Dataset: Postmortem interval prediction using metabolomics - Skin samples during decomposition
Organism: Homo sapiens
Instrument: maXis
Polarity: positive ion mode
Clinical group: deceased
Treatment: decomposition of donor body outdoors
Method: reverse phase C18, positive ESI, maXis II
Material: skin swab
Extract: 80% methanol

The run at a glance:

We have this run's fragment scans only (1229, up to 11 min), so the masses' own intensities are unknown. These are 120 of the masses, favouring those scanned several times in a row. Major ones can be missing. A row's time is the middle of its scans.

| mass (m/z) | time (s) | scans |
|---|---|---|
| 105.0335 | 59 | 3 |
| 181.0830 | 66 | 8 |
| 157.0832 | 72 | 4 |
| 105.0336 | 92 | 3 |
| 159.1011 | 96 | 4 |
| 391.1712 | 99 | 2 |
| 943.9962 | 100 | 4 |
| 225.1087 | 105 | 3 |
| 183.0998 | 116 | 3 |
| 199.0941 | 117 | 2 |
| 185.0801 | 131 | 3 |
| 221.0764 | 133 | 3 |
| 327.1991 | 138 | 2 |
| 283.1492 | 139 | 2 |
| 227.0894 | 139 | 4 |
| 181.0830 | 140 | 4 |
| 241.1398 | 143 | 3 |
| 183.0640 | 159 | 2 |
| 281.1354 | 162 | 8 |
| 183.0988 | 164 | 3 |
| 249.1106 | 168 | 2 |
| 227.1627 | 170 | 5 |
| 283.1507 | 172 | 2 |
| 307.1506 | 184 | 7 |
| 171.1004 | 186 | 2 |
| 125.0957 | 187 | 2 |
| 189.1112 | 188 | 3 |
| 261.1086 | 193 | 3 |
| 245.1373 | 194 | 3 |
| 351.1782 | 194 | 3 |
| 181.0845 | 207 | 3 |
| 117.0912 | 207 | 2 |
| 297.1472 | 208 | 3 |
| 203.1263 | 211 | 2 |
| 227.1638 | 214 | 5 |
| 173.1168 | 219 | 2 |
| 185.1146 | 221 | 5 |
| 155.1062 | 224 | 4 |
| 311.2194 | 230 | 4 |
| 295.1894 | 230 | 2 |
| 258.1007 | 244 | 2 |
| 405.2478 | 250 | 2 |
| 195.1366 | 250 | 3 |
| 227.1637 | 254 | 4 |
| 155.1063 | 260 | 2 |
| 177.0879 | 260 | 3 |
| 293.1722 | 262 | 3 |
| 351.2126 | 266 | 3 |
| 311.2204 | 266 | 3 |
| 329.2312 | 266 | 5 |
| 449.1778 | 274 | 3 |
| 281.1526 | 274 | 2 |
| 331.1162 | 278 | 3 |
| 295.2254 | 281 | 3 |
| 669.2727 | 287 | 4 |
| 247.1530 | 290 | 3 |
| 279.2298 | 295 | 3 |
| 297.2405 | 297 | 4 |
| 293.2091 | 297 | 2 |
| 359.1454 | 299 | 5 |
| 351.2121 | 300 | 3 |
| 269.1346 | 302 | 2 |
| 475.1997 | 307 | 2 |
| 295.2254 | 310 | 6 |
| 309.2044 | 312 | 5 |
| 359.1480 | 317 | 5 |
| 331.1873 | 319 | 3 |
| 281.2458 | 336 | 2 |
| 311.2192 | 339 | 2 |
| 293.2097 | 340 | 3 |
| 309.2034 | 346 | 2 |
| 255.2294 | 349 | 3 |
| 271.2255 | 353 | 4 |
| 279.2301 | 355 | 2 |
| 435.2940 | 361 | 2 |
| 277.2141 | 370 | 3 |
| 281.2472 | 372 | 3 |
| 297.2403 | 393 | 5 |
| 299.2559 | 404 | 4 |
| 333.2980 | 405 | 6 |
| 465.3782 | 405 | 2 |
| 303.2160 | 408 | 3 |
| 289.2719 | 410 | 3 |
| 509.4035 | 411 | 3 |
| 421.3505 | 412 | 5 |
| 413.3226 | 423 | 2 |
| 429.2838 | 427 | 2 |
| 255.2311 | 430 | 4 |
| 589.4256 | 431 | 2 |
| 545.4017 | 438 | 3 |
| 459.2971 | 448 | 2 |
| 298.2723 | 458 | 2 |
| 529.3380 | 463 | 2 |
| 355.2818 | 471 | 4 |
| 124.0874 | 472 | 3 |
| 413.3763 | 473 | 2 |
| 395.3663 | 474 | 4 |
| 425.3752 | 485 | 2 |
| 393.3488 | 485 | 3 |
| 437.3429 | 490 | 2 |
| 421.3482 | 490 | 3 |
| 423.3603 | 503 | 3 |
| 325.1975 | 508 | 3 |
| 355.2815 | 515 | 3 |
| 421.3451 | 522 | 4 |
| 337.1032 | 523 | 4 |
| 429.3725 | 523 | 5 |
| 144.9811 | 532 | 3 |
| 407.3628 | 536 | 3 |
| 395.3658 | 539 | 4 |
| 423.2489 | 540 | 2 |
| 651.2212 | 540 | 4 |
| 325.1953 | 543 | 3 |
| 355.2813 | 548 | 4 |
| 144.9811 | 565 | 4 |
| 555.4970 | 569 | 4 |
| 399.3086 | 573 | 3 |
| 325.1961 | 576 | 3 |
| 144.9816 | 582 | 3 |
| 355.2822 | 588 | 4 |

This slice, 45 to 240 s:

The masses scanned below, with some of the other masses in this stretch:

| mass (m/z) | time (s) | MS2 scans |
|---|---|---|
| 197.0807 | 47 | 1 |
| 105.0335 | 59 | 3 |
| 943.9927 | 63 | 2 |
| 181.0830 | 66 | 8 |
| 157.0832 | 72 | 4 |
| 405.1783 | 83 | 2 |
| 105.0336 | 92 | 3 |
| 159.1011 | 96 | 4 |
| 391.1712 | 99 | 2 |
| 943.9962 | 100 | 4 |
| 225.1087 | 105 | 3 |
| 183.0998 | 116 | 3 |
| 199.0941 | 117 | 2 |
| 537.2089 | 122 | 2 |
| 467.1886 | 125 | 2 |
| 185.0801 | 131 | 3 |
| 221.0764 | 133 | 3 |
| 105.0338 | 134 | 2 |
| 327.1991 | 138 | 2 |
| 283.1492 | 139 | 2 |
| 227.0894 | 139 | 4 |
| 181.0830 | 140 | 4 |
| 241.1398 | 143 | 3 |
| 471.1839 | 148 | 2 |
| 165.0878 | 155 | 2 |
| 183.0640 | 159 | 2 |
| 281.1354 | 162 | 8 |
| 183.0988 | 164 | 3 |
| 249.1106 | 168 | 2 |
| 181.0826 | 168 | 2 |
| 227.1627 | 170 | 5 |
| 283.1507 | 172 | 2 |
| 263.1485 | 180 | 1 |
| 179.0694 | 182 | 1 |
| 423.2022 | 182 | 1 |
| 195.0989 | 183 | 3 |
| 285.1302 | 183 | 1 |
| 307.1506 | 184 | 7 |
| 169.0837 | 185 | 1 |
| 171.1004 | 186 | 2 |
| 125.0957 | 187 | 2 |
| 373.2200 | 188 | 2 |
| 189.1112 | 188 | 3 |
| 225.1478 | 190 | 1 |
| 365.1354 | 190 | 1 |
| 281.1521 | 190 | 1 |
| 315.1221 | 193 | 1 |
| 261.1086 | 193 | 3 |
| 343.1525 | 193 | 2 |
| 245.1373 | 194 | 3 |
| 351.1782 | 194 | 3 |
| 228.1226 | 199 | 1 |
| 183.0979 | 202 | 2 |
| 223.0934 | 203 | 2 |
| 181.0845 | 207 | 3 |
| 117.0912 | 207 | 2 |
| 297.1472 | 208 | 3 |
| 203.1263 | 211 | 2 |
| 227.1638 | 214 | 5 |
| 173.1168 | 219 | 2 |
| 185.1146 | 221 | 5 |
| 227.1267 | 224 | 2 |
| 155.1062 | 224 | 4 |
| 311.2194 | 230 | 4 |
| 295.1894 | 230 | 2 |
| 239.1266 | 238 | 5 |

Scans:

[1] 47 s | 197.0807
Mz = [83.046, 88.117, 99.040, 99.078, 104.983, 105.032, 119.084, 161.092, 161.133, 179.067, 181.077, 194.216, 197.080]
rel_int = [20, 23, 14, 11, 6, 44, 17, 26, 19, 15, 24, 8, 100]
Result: Best ion formula, uncertain: C10H13O4+. A better scan would help confirm this.

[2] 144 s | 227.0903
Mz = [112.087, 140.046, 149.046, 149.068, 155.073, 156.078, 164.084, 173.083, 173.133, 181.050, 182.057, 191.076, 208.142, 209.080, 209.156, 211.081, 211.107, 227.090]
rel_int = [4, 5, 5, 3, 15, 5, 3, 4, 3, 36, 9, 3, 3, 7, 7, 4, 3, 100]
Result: C11H15O5+; most likely C11H14O5 as [M+H]+. No structure assigned. Confidence 0.90. Class: Organooxygen compounds.
Peaks: 181.050 C9H9O4+ (C2H6O lost) | 209.080 C11H13O4+ (H2O lost) | 227.090 C11H15O5+ precursor
Candidates for C11H14O5 [M+H]+, with the chance of each: COc1cc(C(=O)CCO)cc(OC)c1O 0.32 | 3-hydroxy-1-(2-hydroxy-4,5-dimethoxyphenyl)propan-1-one, COc1cc(O)c(C(=O)CCO)cc1OC 0.15 | 3-hydroxy-1-(3-hydroxy-4,5-dimethoxyphenyl)propan-1-one, COc1cc(C(=O)CCO)cc(O)c1OC 0.06 | 3-hydroxy-1-(2-hydroxy-4,6-dimethoxyphenyl)propan-1-one, COc1cc(O)c(C(=O)CCO)c(OC)c1 0.03 | none of these 0.44

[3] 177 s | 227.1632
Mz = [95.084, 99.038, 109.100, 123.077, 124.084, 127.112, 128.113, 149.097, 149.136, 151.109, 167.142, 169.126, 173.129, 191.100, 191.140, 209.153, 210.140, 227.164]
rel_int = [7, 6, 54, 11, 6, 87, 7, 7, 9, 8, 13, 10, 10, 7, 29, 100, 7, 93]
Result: C13H23O3+; most likely C13H22O3 as [M+H]+. No structure assigned. Confidence 0.92.
Peaks: 95.084 C7H11+ | 109.100 C8H13+ | 127.112 C8H15O+ | 149.097 C10H13O+ | 167.142 C11H19O+ (C2H4O2 lost) | 209.153 C13H21O2+ (H2O lost) | 227.164 C13H23O3+ precursor

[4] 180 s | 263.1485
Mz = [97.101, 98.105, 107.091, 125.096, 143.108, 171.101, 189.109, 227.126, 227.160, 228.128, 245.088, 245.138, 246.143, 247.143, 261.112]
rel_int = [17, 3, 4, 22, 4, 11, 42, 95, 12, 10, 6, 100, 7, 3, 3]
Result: A weak lead: MG 9:1;O2, C12H22O6, [M+H]+. Confidence 0.50.
Peaks: 97.101 C7H13+ | 125.096 C8H13O+ | 171.101 C9H15O3+ (C3H8O3 lost) | 227.126 C12H19O4+ (2 H2O lost) | 245.138 C12H21O5+ (H2O lost)

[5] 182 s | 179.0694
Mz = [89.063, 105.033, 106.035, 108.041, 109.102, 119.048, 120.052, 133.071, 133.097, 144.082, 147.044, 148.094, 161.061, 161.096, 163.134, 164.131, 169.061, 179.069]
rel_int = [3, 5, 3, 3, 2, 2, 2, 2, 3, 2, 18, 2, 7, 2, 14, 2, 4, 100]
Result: C10H11O3+; most likely C10H10O3 as [M+H]+. No structure assigned.

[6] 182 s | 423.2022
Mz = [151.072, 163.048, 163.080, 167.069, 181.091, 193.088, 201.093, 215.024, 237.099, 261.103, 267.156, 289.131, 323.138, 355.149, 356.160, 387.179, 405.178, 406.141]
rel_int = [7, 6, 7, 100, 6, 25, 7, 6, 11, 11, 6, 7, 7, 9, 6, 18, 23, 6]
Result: Best ion formula, uncertain: C22H31O8+. This ion alone may not settle the call. Confidence 0.58.
Peaks: 167.069 C9H11O3+ | 193.088 C11H13O3+ | 201.093 C13H13O2+ | 237.099 C9H17O7+ | 267.156 C15H23O4+ | 289.131 C13H21O7+ | 387.179 C22H27O6+ (2 H2O lost)

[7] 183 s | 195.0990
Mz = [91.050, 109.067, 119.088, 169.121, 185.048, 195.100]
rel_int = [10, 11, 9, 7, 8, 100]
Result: Best ion formula, uncertain: C11H15O3+. A better scan would help confirm this.

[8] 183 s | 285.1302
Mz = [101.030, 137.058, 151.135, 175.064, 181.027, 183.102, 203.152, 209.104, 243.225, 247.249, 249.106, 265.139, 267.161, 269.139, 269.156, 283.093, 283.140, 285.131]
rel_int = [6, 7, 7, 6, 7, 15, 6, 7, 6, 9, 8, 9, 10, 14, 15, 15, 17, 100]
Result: Elutes with scan 4, and the two masses fit one molecule, C12H22O6, as [M+H]+ there and [M+Na]+ here. That would make the ion C12H22NaO6+.

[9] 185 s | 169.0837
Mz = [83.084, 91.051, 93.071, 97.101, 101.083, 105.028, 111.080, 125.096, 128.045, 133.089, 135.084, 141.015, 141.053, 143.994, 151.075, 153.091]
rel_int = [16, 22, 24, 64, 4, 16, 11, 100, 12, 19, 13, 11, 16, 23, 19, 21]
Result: Best ion formula, uncertain: C9H13O3+. A better scan would help confirm this. Confidence 0.76.
Peaks: 83.084 C6H11+ (C3H2O3 lost) | 93.071 C7H9+ (C2H4O3 lost) | 97.101 C7H13+ (C2O3 lost) | 111.080 C7H11O+ (C2H2O2 lost) | 125.096 C8H13O+ (CO2 lost) | 141.053 C7H9O3+ (C2H4 lost) | 151.075 C9H11O2+ (H2O lost)

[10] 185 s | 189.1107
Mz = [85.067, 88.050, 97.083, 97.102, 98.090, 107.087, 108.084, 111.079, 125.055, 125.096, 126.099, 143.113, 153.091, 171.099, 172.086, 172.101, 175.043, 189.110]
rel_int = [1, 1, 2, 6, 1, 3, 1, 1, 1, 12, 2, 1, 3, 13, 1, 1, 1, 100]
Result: C9H17O4+; most likely C9H16O4 as [M+H]+. No structure assigned. A better scan would help confirm this. Confidence 0.91.
Peaks: 97.102 C7H13+ (C2H4O4 lost) | 107.087 C8H11+ | 111.079 C7H11O+ (C2H6O3 lost) | 125.096 C8H13O+ (CH2O2 + H2O lost) | 153.091 C9H13O2+ (2 H2O lost) | 189.110 C9H17O4+ precursor
Candidates for C9H16O4 [M+H]+, with the chance of each: Azelaic acid, O=C(O)CCCCCCCC(=O)O 0.36 | none of these 0.64

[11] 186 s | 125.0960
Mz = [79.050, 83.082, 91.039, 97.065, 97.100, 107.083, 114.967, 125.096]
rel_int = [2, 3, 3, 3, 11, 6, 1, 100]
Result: Composition C8H13O+; not identified further. A better scan would help confirm this.

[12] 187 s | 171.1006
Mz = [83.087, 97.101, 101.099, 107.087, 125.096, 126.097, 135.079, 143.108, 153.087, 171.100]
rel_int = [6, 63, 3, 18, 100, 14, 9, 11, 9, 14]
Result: Comes out with scan 10, and together they fit one molecule, C9H16O4, as [M+H]+ there and [M+H-H2O]+ here. That would make the ion C9H15O3+.
Peaks: 83.087 C6H11+ (C3H4O3 lost) | 97.101 C7H13+ (C2H2O3 lost) | 107.087 C8H11+ (CH2O2 + H2O lost) | 125.096 C8H13O+ (CH2O2 lost) | 143.108 C8H15O2+ (CO lost) | 171.100 C9H15O3+ precursor

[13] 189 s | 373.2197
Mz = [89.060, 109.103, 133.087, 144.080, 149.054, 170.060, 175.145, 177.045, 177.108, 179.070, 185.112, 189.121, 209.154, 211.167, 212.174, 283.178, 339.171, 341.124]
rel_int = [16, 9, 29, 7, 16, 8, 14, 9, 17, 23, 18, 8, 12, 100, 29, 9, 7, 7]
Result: Composition C19H33O7+; not identified further. A better scan would help confirm this. Some main peaks are unassigned, so the spectrum may be mixed.

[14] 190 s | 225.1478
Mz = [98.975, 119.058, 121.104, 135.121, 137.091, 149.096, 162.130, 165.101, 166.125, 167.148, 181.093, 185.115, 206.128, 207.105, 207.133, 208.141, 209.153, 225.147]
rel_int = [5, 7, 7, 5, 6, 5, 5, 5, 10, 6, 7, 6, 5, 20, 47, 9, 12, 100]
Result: Best ion formula, uncertain: C13H21O3+.

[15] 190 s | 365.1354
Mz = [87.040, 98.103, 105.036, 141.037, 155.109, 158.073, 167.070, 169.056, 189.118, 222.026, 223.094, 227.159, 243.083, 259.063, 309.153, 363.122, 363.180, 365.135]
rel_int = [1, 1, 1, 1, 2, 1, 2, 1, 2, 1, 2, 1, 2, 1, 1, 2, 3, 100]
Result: Composition C20H22NaO5+; not identified further. This ion alone may not settle the call.

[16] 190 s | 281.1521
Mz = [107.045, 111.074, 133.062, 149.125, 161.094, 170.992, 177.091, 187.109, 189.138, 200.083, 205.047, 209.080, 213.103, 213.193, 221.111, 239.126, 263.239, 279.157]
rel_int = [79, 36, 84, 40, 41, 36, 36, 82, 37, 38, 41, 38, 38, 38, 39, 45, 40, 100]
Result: Best ion formula, uncertain: C19H21O2+. A better scan would help confirm this. Some main peaks are unassigned, so the spectrum may be mixed.

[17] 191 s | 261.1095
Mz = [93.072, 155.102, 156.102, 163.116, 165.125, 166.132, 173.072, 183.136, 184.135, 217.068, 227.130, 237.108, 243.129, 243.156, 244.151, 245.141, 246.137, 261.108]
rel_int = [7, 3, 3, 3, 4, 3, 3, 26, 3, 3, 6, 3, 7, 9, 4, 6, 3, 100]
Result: Best ion formula, uncertain: C13H18NaO4+. This ion alone may not settle the call.

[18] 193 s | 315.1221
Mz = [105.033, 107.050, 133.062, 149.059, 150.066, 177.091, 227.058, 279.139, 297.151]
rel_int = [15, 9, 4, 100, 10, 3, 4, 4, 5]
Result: Likely Diethylene glycol dibenzoate, O=C(OCCOCCOC(=O)c1ccccc1)c1ccccc1 (C18H18O5, [M+H]+). Confidence 0.86. Class: Benzene and substituted derivatives.
Peaks: 105.033 C7H5O+ benzoyl | 107.050 C7H7O+ | 149.059 C9H9O2+
Candidates for C18H18O5 [M+H]+, with the chance of each: Diethylene glycol dibenzoate, O=C(OCCOCCOC(=O)c1ccccc1)c1ccccc1 0.86 | none of these 0.14

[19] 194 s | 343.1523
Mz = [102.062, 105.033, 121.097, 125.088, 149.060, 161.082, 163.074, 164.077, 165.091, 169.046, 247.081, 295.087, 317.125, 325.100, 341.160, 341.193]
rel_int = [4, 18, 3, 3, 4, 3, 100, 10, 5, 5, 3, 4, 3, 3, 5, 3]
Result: Tentatively Di(propylene glycol) dibenzoate, CC(COCC(C)OC(=O)c1ccccc1)OC(=O)c1ccccc1 or a related isomer (C20H22O5, [M+H]+). A better scan would help confirm this. Confidence 0.69.
Peaks: 105.033 C7H5O+ | 163.074 C10H11O2+ | 165.091 C10H13O2+
Candidates for C20H22O5 [M+H]+, with the chance of each: Di(propylene glycol) dibenzoate, CC(COCC(C)OC(=O)c1ccccc1)OC(=O)c1ccccc1 0.39 | none of these 0.61

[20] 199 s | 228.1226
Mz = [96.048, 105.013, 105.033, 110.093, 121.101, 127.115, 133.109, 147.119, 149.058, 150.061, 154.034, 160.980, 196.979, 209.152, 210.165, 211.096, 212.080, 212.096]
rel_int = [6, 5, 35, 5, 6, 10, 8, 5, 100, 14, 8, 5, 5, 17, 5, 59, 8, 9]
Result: Likely 2-(2-Hydroxyethoxy)ethyl benzoate, O=C(OCCOCCO)c1ccccc1 (C11H14O4, [M+NH4]+). Confidence 0.71. Class: Benzene and substituted derivatives. A better scan would help confirm this.
Peaks: 105.033 C7H5O+ benzoyl | 121.101 C9H13+ | 149.058 C9H9O2+ | 211.096 C11H15O4+ (NH3 lost)
Candidates for C11H14O4 [M+NH4]+, with the chance of each: 2-(2-Hydroxyethoxy)ethyl benzoate, O=C(OCCOCCO)c1ccccc1 0.71 | none of these 0.29

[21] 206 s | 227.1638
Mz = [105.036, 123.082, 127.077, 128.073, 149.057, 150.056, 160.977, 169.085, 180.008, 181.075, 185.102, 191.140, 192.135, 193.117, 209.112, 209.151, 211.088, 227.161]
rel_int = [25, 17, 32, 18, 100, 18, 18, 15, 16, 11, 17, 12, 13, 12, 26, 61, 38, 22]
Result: Composition C13H23O3+; not identified further. A better scan would help confirm this. Some main peaks are unassigned, so the spectrum may be mixed.

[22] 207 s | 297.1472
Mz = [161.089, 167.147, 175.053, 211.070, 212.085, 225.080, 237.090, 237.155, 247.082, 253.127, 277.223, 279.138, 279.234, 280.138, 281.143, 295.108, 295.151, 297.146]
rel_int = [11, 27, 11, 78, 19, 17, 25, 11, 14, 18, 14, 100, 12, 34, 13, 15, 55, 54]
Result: Best ion formula, uncertain: C19H21O3+. Some main peaks are unassigned, so the spectrum may be mixed.

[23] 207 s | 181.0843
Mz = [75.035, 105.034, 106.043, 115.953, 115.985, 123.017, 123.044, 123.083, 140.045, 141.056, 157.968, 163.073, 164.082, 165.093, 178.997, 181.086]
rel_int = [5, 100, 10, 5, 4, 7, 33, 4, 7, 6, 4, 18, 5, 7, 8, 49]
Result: C10H13O3+; most likely C10H12O3 as [M+H]+. No structure assigned. Confidence 0.95.
Peaks: 105.034 C7H5O+ (C3H8O2 lost) | 123.044 C7H7O2+ (C3H6O lost) | 141.056 C7H9O3+ (C3H4 lost) | 181.086 C10H13O3+ precursor
Candidates for C10H12O3 [M+H]+, with the chance of each: 2-hydroxypropyl benzoate, CC(O)COC(=O)c1ccccc1 0.11 | 3-hydroxypropyl benzoate, O=C(OCCCO)c1ccccc1 0.07 | none of these 0.82

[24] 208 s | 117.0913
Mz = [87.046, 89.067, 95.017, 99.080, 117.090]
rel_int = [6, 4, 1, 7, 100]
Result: C6H13O2+; most likely C6H12O2 as [M+H]+. No structure assigned. A better scan would help confirm this. Confidence 0.78.
Peaks: 87.046 C4H7O2+ (C2H6 lost) | 99.080 C6H11O+ (H2O lost) | 117.090 C6H13O2+ precursor
Candidates for C6H12O2 [M+H]+, with the chance of each: Butyl acetate, CCCCOC(C)=O 0.28 | Methyl isovalerate, COC(=O)CC(C)C 0.13 | propyl propanoate, CCCOC(=O)CC 0.13 | Methyl pentanoate, CCCCC(=O)OC 0.09 | none of these 0.37

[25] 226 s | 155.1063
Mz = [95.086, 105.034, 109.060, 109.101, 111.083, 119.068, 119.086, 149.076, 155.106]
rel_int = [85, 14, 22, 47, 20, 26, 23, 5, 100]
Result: C9H15O2+; most likely C9H14O2 as [M+H]+. No structure assigned. Confidence 0.96.
Peaks: 95.086 C7H11+ (C2H4O2 lost) | 109.101 C8H13+ (CH2O2 lost) | 119.086 C9H11+ (2 H2O lost) | 155.106 C9H15O2+ precursor
Candidates for C9H14O2 [M+H]+, with the chance of each: Octahydrocoumarin, trans-(-)-, O=C1CCC2CCCCC2O1 0.32 | 1,4-dimethyl-2-oxabicyclo[2.2.2]octan-3-one, CC12CCC(C)(CC1)C(=O)O2 0.06 | 8,8-dimethyl-2-oxabicyclo[3.2.1]octan-3-one, CC1(C)C2CCC1OC(=O)C2 0.03 | none of these 0.59

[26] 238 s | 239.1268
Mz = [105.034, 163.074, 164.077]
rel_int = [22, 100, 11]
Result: C13H19O4+; most likely C13H18O4 as [M+H]+. No structure assigned. Confidence 1.00. Class: Benzene and substituted derivatives.
Peaks: 105.034 C7H5O+ | 163.074 C10H11O2+ (C3H8O2 lost)

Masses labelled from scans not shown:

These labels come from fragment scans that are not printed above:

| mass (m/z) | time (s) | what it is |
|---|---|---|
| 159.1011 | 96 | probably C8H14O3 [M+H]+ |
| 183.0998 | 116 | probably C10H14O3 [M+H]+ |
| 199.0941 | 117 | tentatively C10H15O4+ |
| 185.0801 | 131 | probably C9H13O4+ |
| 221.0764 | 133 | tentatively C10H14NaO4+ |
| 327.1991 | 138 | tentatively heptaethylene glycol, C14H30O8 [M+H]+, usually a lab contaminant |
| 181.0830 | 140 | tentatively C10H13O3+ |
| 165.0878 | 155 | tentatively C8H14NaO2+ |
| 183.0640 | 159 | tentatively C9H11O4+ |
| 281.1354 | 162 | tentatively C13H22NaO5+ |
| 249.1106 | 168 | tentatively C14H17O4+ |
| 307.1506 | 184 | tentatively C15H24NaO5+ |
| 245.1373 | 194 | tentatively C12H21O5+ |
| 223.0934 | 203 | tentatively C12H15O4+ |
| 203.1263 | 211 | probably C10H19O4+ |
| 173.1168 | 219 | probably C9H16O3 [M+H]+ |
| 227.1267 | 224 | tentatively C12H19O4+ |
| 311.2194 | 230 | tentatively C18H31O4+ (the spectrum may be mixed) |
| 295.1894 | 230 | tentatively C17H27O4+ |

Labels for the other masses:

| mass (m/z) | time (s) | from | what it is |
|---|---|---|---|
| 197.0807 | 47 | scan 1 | tentatively C10H13O4+ |
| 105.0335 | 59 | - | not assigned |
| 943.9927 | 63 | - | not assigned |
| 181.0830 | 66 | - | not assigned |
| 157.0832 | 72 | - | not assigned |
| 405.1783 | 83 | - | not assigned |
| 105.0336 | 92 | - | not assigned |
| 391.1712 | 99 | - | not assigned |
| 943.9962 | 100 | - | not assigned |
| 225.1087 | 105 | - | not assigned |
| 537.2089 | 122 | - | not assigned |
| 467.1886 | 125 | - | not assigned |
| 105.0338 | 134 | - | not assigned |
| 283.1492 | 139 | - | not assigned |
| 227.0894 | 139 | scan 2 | probably C11H14O5 [M+H]+ |
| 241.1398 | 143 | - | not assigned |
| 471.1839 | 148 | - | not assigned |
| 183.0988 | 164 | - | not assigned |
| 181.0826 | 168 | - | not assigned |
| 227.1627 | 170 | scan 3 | probably C13H22O3 [M+H]+ |
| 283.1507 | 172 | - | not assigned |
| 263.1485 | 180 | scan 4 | tentatively MG 9:1;O2, C12H22O6 [M+H]+ |
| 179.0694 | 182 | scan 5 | probably C10H10O3 [M+H]+ |
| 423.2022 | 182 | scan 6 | tentatively C22H31O8+ |
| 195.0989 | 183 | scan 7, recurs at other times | tentatively C11H15O3+ (perhaps background, or a peak's tail) |
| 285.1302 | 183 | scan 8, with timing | probably [M+Na]+ of the molecule that gives 263.1485 (tentatively MG 9:1;O2) |
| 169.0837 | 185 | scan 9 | tentatively C9H13O3+ |
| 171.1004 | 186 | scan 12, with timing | probably [M+H-H2O]+ of the molecule that gives 189.1112 (C9H16O4) |
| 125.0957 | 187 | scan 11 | probably C8H13O+ |
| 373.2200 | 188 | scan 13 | probably C19H33O7+ (the spectrum may be mixed) |
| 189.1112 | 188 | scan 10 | probably C9H16O4 [M+H]+ |
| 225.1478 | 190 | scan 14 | tentatively C13H21O3+ |
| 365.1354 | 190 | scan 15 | probably C20H22NaO5+ |
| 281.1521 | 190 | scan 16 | tentatively C19H21O2+ (the spectrum may be mixed) |
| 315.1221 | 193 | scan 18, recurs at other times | likely Diethylene glycol dibenzoate, C18H18O5 [M+H]+, usually a lab contaminant (perhaps background, or a peak's tail) |
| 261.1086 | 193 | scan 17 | tentatively C13H18NaO4+ |
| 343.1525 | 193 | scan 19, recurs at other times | tentatively Di(propylene glycol) dibenzoate or an isomer, C20H22O5 [M+H]+, usually a lab contaminant (perhaps background, or a peak's tail) |
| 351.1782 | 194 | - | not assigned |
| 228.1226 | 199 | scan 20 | likely 2-(2-Hydroxyethoxy)ethyl benzoate, C11H14O4 [M+NH4]+, usually a lab contaminant |
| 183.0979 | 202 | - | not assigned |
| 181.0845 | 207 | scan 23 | probably C10H12O3 [M+H]+ |
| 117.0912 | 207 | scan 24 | probably C6H12O2 [M+H]+ |
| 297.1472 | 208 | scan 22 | tentatively C19H21O3+ (the spectrum may be mixed) |
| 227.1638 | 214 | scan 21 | probably C13H23O3+ (the spectrum may be mixed) |
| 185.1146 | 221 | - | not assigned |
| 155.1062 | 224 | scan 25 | probably C9H14O2 [M+H]+ |
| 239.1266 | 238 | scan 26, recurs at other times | probably C13H18O4 [M+H]+ (perhaps background, or a peak's tail) |

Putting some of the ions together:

- At 180 s, 2 masses probably come from one molecule, tentatively MG 9:1;O2 (C12H22O6): 263.1485 [M+H]+ and 285.1302 [M+Na]+.
- At 188 s, 2 masses probably come from one molecule, C9H16O4: 189.1112 [M+H]+ and 171.1004 [M+H-H2O]+.